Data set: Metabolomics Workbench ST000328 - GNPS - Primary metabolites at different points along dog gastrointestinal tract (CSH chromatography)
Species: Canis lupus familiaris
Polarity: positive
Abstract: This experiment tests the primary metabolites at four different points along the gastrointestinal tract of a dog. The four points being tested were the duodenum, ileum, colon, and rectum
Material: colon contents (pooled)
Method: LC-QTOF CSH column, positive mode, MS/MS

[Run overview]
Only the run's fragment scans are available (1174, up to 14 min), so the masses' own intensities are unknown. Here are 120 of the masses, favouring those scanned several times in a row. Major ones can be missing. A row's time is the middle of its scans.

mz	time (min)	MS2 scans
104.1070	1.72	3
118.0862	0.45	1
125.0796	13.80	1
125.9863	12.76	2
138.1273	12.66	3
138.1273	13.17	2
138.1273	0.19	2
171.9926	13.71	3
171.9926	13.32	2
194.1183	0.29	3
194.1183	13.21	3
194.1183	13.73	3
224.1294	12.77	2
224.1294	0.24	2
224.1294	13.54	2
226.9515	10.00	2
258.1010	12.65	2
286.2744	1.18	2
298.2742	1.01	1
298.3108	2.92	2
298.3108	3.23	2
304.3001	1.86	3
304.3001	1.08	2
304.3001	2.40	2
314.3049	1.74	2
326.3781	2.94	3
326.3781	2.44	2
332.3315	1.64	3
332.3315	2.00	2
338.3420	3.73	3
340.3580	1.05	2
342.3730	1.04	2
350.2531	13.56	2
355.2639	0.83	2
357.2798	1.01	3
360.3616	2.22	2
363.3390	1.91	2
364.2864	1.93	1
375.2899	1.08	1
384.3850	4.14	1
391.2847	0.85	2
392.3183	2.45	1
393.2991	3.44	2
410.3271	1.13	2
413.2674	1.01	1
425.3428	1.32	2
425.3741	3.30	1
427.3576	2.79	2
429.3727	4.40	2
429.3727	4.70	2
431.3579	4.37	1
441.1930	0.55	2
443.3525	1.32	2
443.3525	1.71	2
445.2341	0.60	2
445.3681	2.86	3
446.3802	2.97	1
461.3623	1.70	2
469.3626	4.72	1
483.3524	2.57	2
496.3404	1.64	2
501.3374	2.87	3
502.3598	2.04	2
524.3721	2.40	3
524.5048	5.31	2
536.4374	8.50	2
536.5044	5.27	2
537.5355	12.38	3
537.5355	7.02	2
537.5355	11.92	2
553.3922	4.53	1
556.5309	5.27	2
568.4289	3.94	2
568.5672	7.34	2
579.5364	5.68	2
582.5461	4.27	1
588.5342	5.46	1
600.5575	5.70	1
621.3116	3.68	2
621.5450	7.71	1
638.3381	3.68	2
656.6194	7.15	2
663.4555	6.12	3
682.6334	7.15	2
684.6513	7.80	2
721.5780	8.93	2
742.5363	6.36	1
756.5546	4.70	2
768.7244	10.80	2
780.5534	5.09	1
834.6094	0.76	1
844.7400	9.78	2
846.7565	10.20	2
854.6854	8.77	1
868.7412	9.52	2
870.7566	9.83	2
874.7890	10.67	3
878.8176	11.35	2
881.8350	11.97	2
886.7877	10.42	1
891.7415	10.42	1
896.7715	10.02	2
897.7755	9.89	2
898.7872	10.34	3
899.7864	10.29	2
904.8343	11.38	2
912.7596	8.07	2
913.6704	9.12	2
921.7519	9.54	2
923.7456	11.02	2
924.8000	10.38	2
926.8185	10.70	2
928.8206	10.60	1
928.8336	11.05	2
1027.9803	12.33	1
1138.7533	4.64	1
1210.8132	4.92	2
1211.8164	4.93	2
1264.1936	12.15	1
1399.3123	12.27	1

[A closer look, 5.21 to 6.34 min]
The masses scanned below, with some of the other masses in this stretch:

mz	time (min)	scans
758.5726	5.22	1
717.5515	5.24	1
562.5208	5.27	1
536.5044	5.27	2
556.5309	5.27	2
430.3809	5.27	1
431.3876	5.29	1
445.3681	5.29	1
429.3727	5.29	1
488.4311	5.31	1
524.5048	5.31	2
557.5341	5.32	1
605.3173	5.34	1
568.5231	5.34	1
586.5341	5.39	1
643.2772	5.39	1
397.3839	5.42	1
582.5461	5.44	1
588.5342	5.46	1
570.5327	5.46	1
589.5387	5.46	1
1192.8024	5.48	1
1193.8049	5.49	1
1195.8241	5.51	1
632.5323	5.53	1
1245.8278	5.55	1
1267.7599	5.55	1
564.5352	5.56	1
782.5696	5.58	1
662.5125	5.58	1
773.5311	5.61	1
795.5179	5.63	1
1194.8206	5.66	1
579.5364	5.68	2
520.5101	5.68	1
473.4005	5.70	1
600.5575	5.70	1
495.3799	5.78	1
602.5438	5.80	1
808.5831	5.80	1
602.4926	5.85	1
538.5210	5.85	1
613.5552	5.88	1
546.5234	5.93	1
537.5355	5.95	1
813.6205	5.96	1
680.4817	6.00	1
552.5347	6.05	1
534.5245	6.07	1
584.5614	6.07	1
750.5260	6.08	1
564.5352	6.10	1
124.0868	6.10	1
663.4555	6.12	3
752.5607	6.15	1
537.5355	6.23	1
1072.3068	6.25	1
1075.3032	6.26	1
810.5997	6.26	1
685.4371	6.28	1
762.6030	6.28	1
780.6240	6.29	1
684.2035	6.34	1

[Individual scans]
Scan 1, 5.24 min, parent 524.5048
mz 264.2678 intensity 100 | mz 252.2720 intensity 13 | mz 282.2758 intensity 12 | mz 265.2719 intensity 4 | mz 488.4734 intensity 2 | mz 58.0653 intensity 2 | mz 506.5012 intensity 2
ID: The fragments point to ceramide: Cer 18:1;O2/15:0, C33H65NO3, [M+H]+.
Peak assignments: 264.2678 = C18H34N+

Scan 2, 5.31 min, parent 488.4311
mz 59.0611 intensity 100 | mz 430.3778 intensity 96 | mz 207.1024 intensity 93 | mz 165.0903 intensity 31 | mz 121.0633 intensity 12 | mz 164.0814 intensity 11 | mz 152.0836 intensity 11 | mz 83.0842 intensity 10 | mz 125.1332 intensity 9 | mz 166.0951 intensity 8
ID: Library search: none. Formula: undetermined. Low-mass fragments fit 125.1332 C9H17+, 59.0611 C2H7N2+.

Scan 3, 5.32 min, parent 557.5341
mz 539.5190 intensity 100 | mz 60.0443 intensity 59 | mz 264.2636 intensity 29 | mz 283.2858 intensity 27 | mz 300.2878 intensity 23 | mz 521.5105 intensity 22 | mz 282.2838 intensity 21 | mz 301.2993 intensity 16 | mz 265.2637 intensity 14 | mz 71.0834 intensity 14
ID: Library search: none. Formula: undetermined. Precursor loses H2O to 539.5190, 2 H2O to 521.5105. Low-mass fragments fit 60.0443 C2H6NO+.

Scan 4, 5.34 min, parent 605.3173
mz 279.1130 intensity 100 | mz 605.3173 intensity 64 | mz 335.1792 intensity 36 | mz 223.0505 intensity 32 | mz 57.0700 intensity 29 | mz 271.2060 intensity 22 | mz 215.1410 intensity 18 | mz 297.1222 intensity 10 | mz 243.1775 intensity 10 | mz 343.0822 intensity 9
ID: Likely Bis (2,4-di-tert-butylphenyl) pentaerythritol diphosphite, CC(C)(C)c1ccc(OP2OCC3(CO2)COP(Oc2ccc(C(C)(C)C)cc2C(C)(C)C)OC3)c(C(C)(C)C)c1 (C33H50O6P2, [M+H]+). Estimated probability 0.74. Class: Benzene and substituted derivatives.
Peak assignments: 57.0700 = C4H9+ (*C(C)(C)C) | 271.2060 = C19H27O+ | 605.3173 = C33H51O6P2+ (precursor)
Possible structures for C33H50O6P2 [M+H]+ (probability): Bis (2,4-di-tert-butylphenyl) pentaerythritol diphosphite, CC(C)(C)c1ccc(OP2OCC3(CO2)COP(Oc2ccc(C(C)(C)C)cc2C(C)(C)C)OC3)c(C(C)(C)C)c1 (0.74) | something else (0.26)

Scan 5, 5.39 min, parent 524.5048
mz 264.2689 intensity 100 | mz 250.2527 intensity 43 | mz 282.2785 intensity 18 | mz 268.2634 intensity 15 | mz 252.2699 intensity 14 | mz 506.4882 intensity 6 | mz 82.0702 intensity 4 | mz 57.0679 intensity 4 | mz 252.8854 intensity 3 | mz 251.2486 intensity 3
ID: Lipid: Cer 33:1;O2 (C33H65NO3, [M+H]+).
Peak assignments: 250.2527 = C17H32N+ | 264.2689 = C18H34N+ | 268.2634 = C17H34NO+ | 282.2785 = C18H36NO+

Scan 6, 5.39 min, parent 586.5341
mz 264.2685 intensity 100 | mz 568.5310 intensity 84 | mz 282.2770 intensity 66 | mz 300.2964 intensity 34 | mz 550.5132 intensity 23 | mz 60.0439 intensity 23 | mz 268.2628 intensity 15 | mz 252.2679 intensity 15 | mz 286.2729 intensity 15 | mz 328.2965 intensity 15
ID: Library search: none. Formula: undetermined. Precursor loses 2 H2O to 550.5132. Low-mass fragments fit 60.0439 C2H6NO+.

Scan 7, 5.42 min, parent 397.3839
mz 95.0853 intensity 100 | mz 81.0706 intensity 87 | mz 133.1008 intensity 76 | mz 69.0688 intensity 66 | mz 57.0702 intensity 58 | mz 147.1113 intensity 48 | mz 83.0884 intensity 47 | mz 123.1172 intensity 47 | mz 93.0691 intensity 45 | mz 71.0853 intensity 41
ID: Best ion formula, uncertain: C29H49+. Estimated probability 0.66.
Peak assignments: 57.0702 = C4H9+ | 69.0688 = C5H9+ | 71.0853 = C5H11+ | 81.0706 = C6H9+ | 93.0691 = C7H9+ | 95.0853 = C7H11+ | 123.1172 = C9H15+ | 133.1008 = C10H13+

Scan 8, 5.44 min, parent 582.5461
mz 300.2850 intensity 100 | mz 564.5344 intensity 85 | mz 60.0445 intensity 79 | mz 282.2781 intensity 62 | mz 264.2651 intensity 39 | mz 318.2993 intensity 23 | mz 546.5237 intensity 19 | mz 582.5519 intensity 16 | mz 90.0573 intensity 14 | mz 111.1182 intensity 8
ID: The ion is C36H72NO4+. Estimated probability 0.99. Class: Sphingolipids.
Peak assignments: 60.0445 = C2H6NO+ | 282.2781 = C18H36NO+ | 318.2993 = C18H40NO3+ | 546.5237 = C36H68NO2+ (loss of 2 H2O) | 564.5344 = C36H70NO3+ (loss of H2O)

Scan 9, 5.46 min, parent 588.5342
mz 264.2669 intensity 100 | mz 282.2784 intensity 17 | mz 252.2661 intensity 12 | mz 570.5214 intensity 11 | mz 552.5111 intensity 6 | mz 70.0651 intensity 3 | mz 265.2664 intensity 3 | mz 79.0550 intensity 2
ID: Likely formula C38H69NO3 ([M+H]+, ion C38H70NO3+). Estimated probability 0.95. Class: Sphingolipids.
Peak assignments: 264.2669 = C18H34N+ | 282.2784 = C18H36NO+ | 552.5111 = C38H66NO+ (loss of 2 H2O) | 570.5214 = C38H68NO2+ (loss of H2O)

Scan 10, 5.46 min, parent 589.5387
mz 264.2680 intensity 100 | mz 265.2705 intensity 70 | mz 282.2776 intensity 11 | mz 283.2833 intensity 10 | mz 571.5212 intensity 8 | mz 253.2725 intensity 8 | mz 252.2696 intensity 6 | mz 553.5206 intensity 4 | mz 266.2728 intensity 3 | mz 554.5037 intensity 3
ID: Likely the lipid Cer 38:4;O2 (C38H69NO3, [M+H]+). What was isolated is the M+1 isotope of that ion. Estimated probability 0.90.

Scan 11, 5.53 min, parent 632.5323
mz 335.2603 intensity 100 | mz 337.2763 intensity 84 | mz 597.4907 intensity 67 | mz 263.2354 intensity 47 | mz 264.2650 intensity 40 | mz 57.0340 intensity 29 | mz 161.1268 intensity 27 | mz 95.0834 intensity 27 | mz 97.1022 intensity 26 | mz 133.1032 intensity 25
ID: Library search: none. Formula: undetermined. Precursor loses H2O + NH3 to 597.4907. Low-mass fragments fit 57.0340 C3H5O+.

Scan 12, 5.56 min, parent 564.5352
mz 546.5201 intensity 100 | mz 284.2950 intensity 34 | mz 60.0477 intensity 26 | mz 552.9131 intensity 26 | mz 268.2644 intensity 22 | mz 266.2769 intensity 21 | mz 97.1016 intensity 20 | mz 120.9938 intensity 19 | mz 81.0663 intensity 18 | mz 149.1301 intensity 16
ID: Likely the lipid Cer 36:2;O2 (C36H69NO3, [M+H]+). Estimated probability 0.74.
Peak assignments: 97.1016 = C7H13+ | 268.2644 = C17H34NO+ | 284.2950 = C18H38NO+ | 546.5201 = C36H68NO2+ (loss of H2O)

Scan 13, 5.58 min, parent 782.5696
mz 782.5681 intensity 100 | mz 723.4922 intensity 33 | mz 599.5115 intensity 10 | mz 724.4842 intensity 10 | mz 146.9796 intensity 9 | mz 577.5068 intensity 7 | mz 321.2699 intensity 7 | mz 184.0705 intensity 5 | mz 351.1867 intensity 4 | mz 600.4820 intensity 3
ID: Likely the lipid PC O-34:2;O (C42H82NO8P, [M+Na]+). Estimated probability 0.74.
Peak assignments: 723.4922 = C39H73NaO8P+ (loss of C3H9N) | 724.4842 = C38H72NNaO8P+ (loss of C4H10) | 782.5681 = C42H82NNaO8P+ (precursor)

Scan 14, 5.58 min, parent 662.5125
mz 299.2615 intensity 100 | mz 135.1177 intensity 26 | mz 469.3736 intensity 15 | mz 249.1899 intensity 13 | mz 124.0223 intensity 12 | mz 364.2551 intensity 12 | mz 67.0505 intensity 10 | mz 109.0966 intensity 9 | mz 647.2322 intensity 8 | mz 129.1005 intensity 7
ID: Likely the lipid PE O-31:1 (C36H72NO7P, [M+H]+). Estimated probability 0.74.
Peak assignments: 299.2615 = C21H33N+•

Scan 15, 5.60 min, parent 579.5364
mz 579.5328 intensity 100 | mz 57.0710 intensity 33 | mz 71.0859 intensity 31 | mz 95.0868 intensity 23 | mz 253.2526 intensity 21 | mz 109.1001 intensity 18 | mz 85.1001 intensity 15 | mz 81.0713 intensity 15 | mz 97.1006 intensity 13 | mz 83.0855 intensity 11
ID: The ion is C37H71O4+. Estimated probability 1.00. Class: Glycerolipids.
Peak assignments: 71.0859 = C5H11+ | 83.0855 = C6H11+ | 85.1001 = C6H13+ | 97.1006 = C7H13+ | 109.1001 = C8H13+ | 253.2526 = C17H33O+ | 579.5328 = C37H71O4+ (precursor)

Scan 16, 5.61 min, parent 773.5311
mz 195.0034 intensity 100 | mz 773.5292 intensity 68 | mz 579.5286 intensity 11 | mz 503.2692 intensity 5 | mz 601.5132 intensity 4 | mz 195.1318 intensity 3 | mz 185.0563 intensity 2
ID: Best ion formula, uncertain: C40H79NaO10P+.
Peak assignments: 195.0034 = C3H9NaO6P+ | 773.5292 = C40H79NaO10P+ (precursor)

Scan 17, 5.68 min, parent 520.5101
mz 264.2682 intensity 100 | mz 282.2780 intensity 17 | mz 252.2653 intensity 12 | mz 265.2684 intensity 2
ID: Lipid: Cer 18:1;O2/16:0 (C34H67NO3, [M+H-H2O]+).
Peak assignments: 264.2682 = C18H34N+ | 282.2780 = C18H36NO+

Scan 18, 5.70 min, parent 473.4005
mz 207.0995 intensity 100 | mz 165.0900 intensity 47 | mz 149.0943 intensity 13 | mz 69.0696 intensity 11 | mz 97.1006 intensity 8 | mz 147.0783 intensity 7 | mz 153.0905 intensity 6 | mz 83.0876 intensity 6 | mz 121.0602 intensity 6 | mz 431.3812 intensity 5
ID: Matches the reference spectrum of alpha-TOCHOPHERYL ACETATE. Formula C31H52O3, ion [M+H]+, structure CC(=O)Oc1c(C)c(C)c2c(c1C)CCC(C)(CCCC(C)CCCC(C)CCCC(C)C)O2. Branching and double-bond position are not determined by this spectrum.
Peak assignments: 69.0696 = C5H9+ | 97.1006 = C7H13+ | 153.0905 = C9H13O2+ | 165.0900 = C10H13O2+

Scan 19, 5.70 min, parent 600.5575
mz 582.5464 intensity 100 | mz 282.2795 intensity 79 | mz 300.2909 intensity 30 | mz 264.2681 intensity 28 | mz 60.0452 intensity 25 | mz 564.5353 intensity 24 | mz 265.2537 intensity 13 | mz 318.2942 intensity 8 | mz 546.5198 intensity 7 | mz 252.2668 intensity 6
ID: Likely formula C36H73NO5 ([M+H]+, ion C36H74NO5+). Estimated probability 0.95.
Peak assignments: 60.0452 = C2H6NO+ | 252.2668 = C17H34N+ | 264.2681 = C18H34N+ | 265.2537 = C18H33O+ | 282.2795 = C18H36NO+ | 300.2909 = C18H38NO2+ | 546.5198 = C36H68NO2+ (loss of 3 H2O) | 564.5353 = C36H70NO3+ (loss of 2 H2O) | 582.5464 = C36H72NO4+ (loss of H2O)

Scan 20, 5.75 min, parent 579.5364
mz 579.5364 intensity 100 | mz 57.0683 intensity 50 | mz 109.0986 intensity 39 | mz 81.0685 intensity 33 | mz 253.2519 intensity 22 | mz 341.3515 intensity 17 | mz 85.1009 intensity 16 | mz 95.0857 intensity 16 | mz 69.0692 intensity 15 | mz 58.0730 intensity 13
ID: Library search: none. Formula: undetermined. Low-mass fragments fit 95.0857 C7H11+, 85.1009 C6H13+, 69.0692 C5H9+.

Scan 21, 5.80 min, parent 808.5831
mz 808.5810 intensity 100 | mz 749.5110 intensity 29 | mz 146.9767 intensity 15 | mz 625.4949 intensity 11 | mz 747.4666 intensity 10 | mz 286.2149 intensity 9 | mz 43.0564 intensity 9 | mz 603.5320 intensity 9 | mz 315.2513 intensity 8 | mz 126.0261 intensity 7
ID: Best ion formula, uncertain: C44H84NNaO8P+.

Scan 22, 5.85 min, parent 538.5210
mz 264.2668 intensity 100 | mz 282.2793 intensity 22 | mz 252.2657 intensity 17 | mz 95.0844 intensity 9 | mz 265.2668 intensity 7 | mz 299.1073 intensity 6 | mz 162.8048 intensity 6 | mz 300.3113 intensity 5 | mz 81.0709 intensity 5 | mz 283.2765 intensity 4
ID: Cer 18:1;O2/16:0, C34H67NO3, [M+H]+; ceramide by its class-specific fragments.
Peak assignments: 95.0844 = C7H11+ | 264.2668 = C18H34N+ | 282.2793 = C18H36NO+

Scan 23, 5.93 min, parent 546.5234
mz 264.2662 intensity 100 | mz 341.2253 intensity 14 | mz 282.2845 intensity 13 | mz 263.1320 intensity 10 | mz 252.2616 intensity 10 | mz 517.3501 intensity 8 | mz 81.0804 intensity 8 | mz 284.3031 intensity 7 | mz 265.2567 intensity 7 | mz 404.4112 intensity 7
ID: The fragments point to ceramide: Cer 18:1;O2/18:1, C36H69NO3, [M+H-H2O]+.
Peak assignments: 264.2662 = C18H34N+

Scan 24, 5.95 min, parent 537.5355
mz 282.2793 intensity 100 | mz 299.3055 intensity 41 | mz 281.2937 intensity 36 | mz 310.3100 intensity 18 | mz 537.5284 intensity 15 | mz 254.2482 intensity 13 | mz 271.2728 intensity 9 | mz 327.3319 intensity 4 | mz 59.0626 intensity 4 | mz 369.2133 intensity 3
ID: [M+H]+ of C34H68N2O2; a weak lead is N-[2-(hexadecanoylamino)ethyl]hexadecanamide, CCCCCCCCCCCCCCCC(=O)NCCNC(=O)CCCCCCCCCCCCCCC or something close to it. Estimated probability 0.56. Class: Fatty Acyls.
Peak assignments: 254.2482 = C16H32NO+ | 271.2728 = C16H35N2O+ | 281.2937 = C18H37N2+ | 282.2793 = C18H36NO+ | 299.3055 = C18H39N2O+ | 310.3100 = C20H40NO+ | 537.5284 = C34H69N2O2+ (precursor)

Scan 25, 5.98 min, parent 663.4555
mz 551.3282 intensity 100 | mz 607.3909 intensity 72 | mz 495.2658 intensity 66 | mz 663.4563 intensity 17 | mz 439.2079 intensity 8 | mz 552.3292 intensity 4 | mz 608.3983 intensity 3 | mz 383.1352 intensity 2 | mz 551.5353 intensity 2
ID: Level 2: Tris(2,4-di-tert-butylphenyl)phosphate | C42H63O4P | [M+H]+ | C(C)(C)(C)c1ccc(OP(=O)(Oc2ccc(C(C)(C)C)cc2C(C)(C)C)Oc2ccc(C(C)(C)C)cc2C(C)(C)C)c(C(C)(C)C)c1.
Peak assignments: 495.2658 = C30H40O4P+ | 551.3282 = C34H48O4P+ | 607.3909 = C38H56O4P+ (loss of C4H8) | 663.4563 = C42H64O4P+ (precursor)

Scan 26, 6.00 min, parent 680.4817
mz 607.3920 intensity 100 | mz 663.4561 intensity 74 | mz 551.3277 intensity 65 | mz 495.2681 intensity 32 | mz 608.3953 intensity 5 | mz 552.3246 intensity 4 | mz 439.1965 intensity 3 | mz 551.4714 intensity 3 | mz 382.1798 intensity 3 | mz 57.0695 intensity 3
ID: Likely Tris(2,4-di-tert-butylphenyl)phosphate, CC(C)(C)c1ccc(OP(=O)(Oc2ccc(C(C)(C)C)cc2C(C)(C)C)Oc2ccc(C(C)(C)C)cc2C(C)(C)C)c(C(C)(C)C)c1 (C42H63O4P, [M+NH4]+). Estimated probability 0.72. Class: Organic phosphoric acids and derivatives.
Peak assignments: 495.2681 = C30H40O4P+ | 551.3277 = C34H48O4P+ | 607.3920 = C38H56O4P+ (loss of C4H11N) | 663.4561 = C42H64O4P+ (loss of NH3)
Possible structures for C42H63O4P [M+NH4]+ (probability): Tris(2,4-di-tert-butylphenyl)phosphate, CC(C)(C)c1ccc(OP(=O)(Oc2ccc(C(C)(C)C)cc2C(C)(C)C)Oc2ccc(C(C)(C)C)cc2C(C)(C)C)c(C(C)(C)C)c1 (0.72) | tris(3,5-ditert-butylphenyl) phosphate, CC(C)(C)c1cc(OP(=O)(Oc2cc(C(C)(C)C)cc(C(C)(C)C)c2)Oc2cc(C(C)(C)C)cc(C(C)(C)C)c2)cc(C(C)(C)C)c1 (0.04) | something else (0.24)

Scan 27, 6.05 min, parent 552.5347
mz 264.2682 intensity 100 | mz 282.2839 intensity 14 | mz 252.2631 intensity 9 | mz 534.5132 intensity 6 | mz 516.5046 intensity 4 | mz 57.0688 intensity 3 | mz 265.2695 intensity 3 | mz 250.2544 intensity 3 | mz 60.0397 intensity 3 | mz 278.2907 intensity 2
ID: Cer 18:1;O2/17:0, C35H69NO3, [M+H]+ (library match).
Peak assignments: 264.2682 = C18H34N+

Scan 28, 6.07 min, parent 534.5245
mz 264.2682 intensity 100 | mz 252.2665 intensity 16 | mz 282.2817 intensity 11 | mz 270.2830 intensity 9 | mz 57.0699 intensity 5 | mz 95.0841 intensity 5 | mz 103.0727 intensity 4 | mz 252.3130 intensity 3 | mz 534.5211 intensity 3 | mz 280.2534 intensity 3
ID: Elutes with scan 27, and together they fit one molecule, C35H69NO3, as [M+H]+ there and [M+H-H2O]+ here. Level 3: Cer 18:1;O2/17:0 | C35H69NO3 | [M+H-H2O]+.
Peak assignments: 57.0699 = C4H9+ | 252.2665 = C17H34N+ | 264.2682 = C18H34N+ | 534.5211 = C35H68NO2+ (precursor)

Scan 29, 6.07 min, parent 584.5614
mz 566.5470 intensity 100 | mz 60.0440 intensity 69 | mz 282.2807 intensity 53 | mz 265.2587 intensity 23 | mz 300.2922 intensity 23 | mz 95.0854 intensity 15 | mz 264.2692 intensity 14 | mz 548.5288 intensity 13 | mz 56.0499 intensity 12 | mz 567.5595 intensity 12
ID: A weak lead: Cer 36:0;O3, C36H73NO4, [M+H]+. Estimated probability 0.58.
Peak assignments: 56.0499 = C3H6N+ | 60.0440 = C2H6NO+ | 95.0854 = C7H11+ | 264.2692 = C18H34N+ | 566.5470 = C36H72NO3+ (loss of H2O)

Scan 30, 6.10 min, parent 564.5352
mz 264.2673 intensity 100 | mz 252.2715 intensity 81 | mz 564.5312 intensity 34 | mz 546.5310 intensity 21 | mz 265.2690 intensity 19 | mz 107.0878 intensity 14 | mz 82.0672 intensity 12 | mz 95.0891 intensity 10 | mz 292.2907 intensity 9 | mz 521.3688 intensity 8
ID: Likely formula C36H69NO3 ([M+H]+, ion C36H70NO3+).

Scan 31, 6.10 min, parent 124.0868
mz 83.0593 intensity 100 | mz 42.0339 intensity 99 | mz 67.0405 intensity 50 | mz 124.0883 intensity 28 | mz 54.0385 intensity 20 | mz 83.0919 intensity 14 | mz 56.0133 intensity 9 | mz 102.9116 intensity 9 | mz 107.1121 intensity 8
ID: The ion is C6H10N3+. Estimated probability 0.99.
Peak assignments: 42.0339 = C2H4N+ (loss of C4H6N2) | 83.0593 = C4H7N2+ (loss of C2H3N)

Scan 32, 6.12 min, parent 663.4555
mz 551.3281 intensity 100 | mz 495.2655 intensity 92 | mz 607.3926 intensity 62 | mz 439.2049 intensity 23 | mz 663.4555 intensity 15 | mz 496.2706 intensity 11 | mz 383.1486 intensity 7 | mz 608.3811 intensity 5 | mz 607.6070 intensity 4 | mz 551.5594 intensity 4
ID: Likely Tris(2,4-di-tert-butylphenyl)phosphate, CC(C)(C)c1ccc(OP(=O)(Oc2ccc(C(C)(C)C)cc2C(C)(C)C)Oc2ccc(C(C)(C)C)cc2C(C)(C)C)c(C(C)(C)C)c1 (C42H63O4P, [M+H]+). Estimated probability 0.79. Class: Organic phosphoric acids and derivatives.
Peak assignments: 439.2049 = C26H32O4P+ | 495.2655 = C30H40O4P+ | 551.3281 = C34H48O4P+ | 607.3926 = C38H56O4P+ (loss of C4H8) | 663.4555 = C42H64O4P+ (precursor)
Possible structures for C42H63O4P [M+H]+ (probability): Tris(2,4-di-tert-butylphenyl)phosphate, CC(C)(C)c1ccc(OP(=O)(Oc2ccc(C(C)(C)C)cc2C(C)(C)C)Oc2ccc(C(C)(C)C)cc2C(C)(C)C)c(C(C)(C)C)c1 (0.79) | something else (0.21)

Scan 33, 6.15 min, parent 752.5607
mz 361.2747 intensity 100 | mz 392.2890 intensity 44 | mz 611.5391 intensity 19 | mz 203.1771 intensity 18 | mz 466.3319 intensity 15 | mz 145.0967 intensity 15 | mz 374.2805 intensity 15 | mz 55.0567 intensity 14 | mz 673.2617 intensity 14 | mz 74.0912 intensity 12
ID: Likely the lipid PE O-38:5 (C43H78NO7P, [M+H]+). Estimated probability 0.74.
Peak assignments: 361.2747 = C23H37O3+ | 374.2805 = C20H41NO3P+ | 392.2890 = C20H43NO4P+ | 611.5391 = C41H71O3+

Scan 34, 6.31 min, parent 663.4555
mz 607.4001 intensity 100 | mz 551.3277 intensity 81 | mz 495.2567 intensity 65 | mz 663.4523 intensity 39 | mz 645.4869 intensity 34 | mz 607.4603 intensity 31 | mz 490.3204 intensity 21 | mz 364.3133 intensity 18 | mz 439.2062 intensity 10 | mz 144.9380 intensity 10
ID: The ion is C42H64O4P+.

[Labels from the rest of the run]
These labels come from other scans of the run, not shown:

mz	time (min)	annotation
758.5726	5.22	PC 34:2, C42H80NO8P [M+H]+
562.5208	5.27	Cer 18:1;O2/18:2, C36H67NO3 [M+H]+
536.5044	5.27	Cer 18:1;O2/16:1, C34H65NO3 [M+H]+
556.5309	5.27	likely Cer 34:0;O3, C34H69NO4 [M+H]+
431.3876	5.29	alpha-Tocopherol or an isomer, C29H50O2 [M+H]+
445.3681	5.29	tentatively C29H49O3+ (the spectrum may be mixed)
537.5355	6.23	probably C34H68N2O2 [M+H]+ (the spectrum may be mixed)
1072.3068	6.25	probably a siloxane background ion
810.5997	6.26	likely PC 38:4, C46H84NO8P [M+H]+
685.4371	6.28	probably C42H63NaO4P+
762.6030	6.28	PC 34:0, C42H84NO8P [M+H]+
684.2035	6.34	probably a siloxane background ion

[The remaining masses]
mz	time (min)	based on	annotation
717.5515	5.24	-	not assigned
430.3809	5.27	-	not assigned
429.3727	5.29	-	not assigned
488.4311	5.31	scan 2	not assigned
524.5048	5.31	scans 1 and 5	Cer 18:1;O2/15:0, C33H65NO3 [M+H]+
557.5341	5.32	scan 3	not assigned
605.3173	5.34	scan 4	likely Bis (2,4-di-tert-butylphenyl) pentaerythritol diphosphite, C33H50O6P2 [M+H]+, usually a lab contaminant
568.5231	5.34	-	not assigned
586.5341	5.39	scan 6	not assigned
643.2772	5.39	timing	probably [M+K]+ of the molecule that gives 605.3173 (C33H50O6P2), usually a lab contaminant
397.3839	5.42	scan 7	tentatively C29H49+
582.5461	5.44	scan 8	C36H72NO4+
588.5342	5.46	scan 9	probably C38H69NO3 [M+H]+
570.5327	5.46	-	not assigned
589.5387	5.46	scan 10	perhaps an isotope peak of C38H70NO3+
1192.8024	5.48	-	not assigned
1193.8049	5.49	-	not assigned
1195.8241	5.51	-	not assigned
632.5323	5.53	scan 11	not assigned
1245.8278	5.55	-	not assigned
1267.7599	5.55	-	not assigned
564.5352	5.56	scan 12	likely Cer 36:2;O2, C36H69NO3 [M+H]+
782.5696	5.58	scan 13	likely PC O-34:2;O, C42H82NO8P [M+Na]+
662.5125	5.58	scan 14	likely PE O-31:1, C36H72NO7P [M+H]+
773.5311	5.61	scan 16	tentatively C40H79NaO10P+
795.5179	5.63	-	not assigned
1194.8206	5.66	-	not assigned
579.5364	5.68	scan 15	C37H71O4+
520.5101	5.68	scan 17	Cer 18:1;O2/16:0, C34H67NO3 [M+H-H2O]+
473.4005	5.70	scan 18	putatively alpha-TOCHOPHERYL ACETATE or an isomer, C31H52O3 [M+H]+
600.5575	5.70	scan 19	probably C36H73NO5 [M+H]+
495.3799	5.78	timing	probably [M+Na]+ of the molecule that gives 473.4005 (putatively alpha-TOCHOPHERYL ACETATE or an isomer)
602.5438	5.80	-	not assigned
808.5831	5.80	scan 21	tentatively C44H84NNaO8P+
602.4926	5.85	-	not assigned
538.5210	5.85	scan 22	Cer 18:1;O2/16:0, C34H67NO3 [M+H]+
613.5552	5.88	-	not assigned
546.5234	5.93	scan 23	Cer 18:1;O2/18:1, C36H69NO3 [M+H-H2O]+
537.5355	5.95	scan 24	tentatively N-[2-(hexadecanoylamino)ethyl]hexadecanamide or an isomer, C34H68N2O2 [M+H]+, usually a lab contaminant
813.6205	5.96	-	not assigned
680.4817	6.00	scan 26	likely Tris(2,4-di-tert-butylphenyl)phosphate, C42H63O4P [M+NH4]+, usually a lab contaminant
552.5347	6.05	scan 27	putatively Cer 18:1;O2/17:0, C35H69NO3 [M+H]+
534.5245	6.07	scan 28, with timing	probably [M+H-H2O]+ of the molecule that gives 552.5347 (putatively Cer 18:1;O2/17:0)
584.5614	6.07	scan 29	tentatively Cer 36:0;O3, C36H73NO4 [M+H]+
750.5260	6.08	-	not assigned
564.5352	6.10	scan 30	probably C36H69NO3 [M+H]+
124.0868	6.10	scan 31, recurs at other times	C6H10N3+ (perhaps background, or a peak's tail)
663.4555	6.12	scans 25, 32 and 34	putatively Tris(2,4-di-tert-butylphenyl)phosphate, C42H63O4P [M+H]+, usually a lab contaminant
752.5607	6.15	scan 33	likely PE O-38:5, C43H78NO7P [M+H]+
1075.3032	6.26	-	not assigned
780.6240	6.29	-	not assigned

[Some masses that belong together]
- At 5.34 min, 2 masses probably come from one molecule, likely Bis (2,4-di-tert-butylphenyl) pentaerythritol diphosphite (C33H50O6P2), usually a lab contaminant: 605.3173 [M+H]+ and 643.2772 [M+K]+.
- At 5.70 min, 2 masses probably come from one molecule, putatively alpha-TOCHOPHERYL ACETATE or an isomer (C31H52O3): 473.4005 [M+H]+ and 495.3799 [M+Na]+.
- At 6.05 min, 2 masses probably come from one molecule, putatively Cer 18:1;O2/17:0 (C35H69NO3): 552.5347 [M+H]+ and 534.5245 [M+H-H2O]+.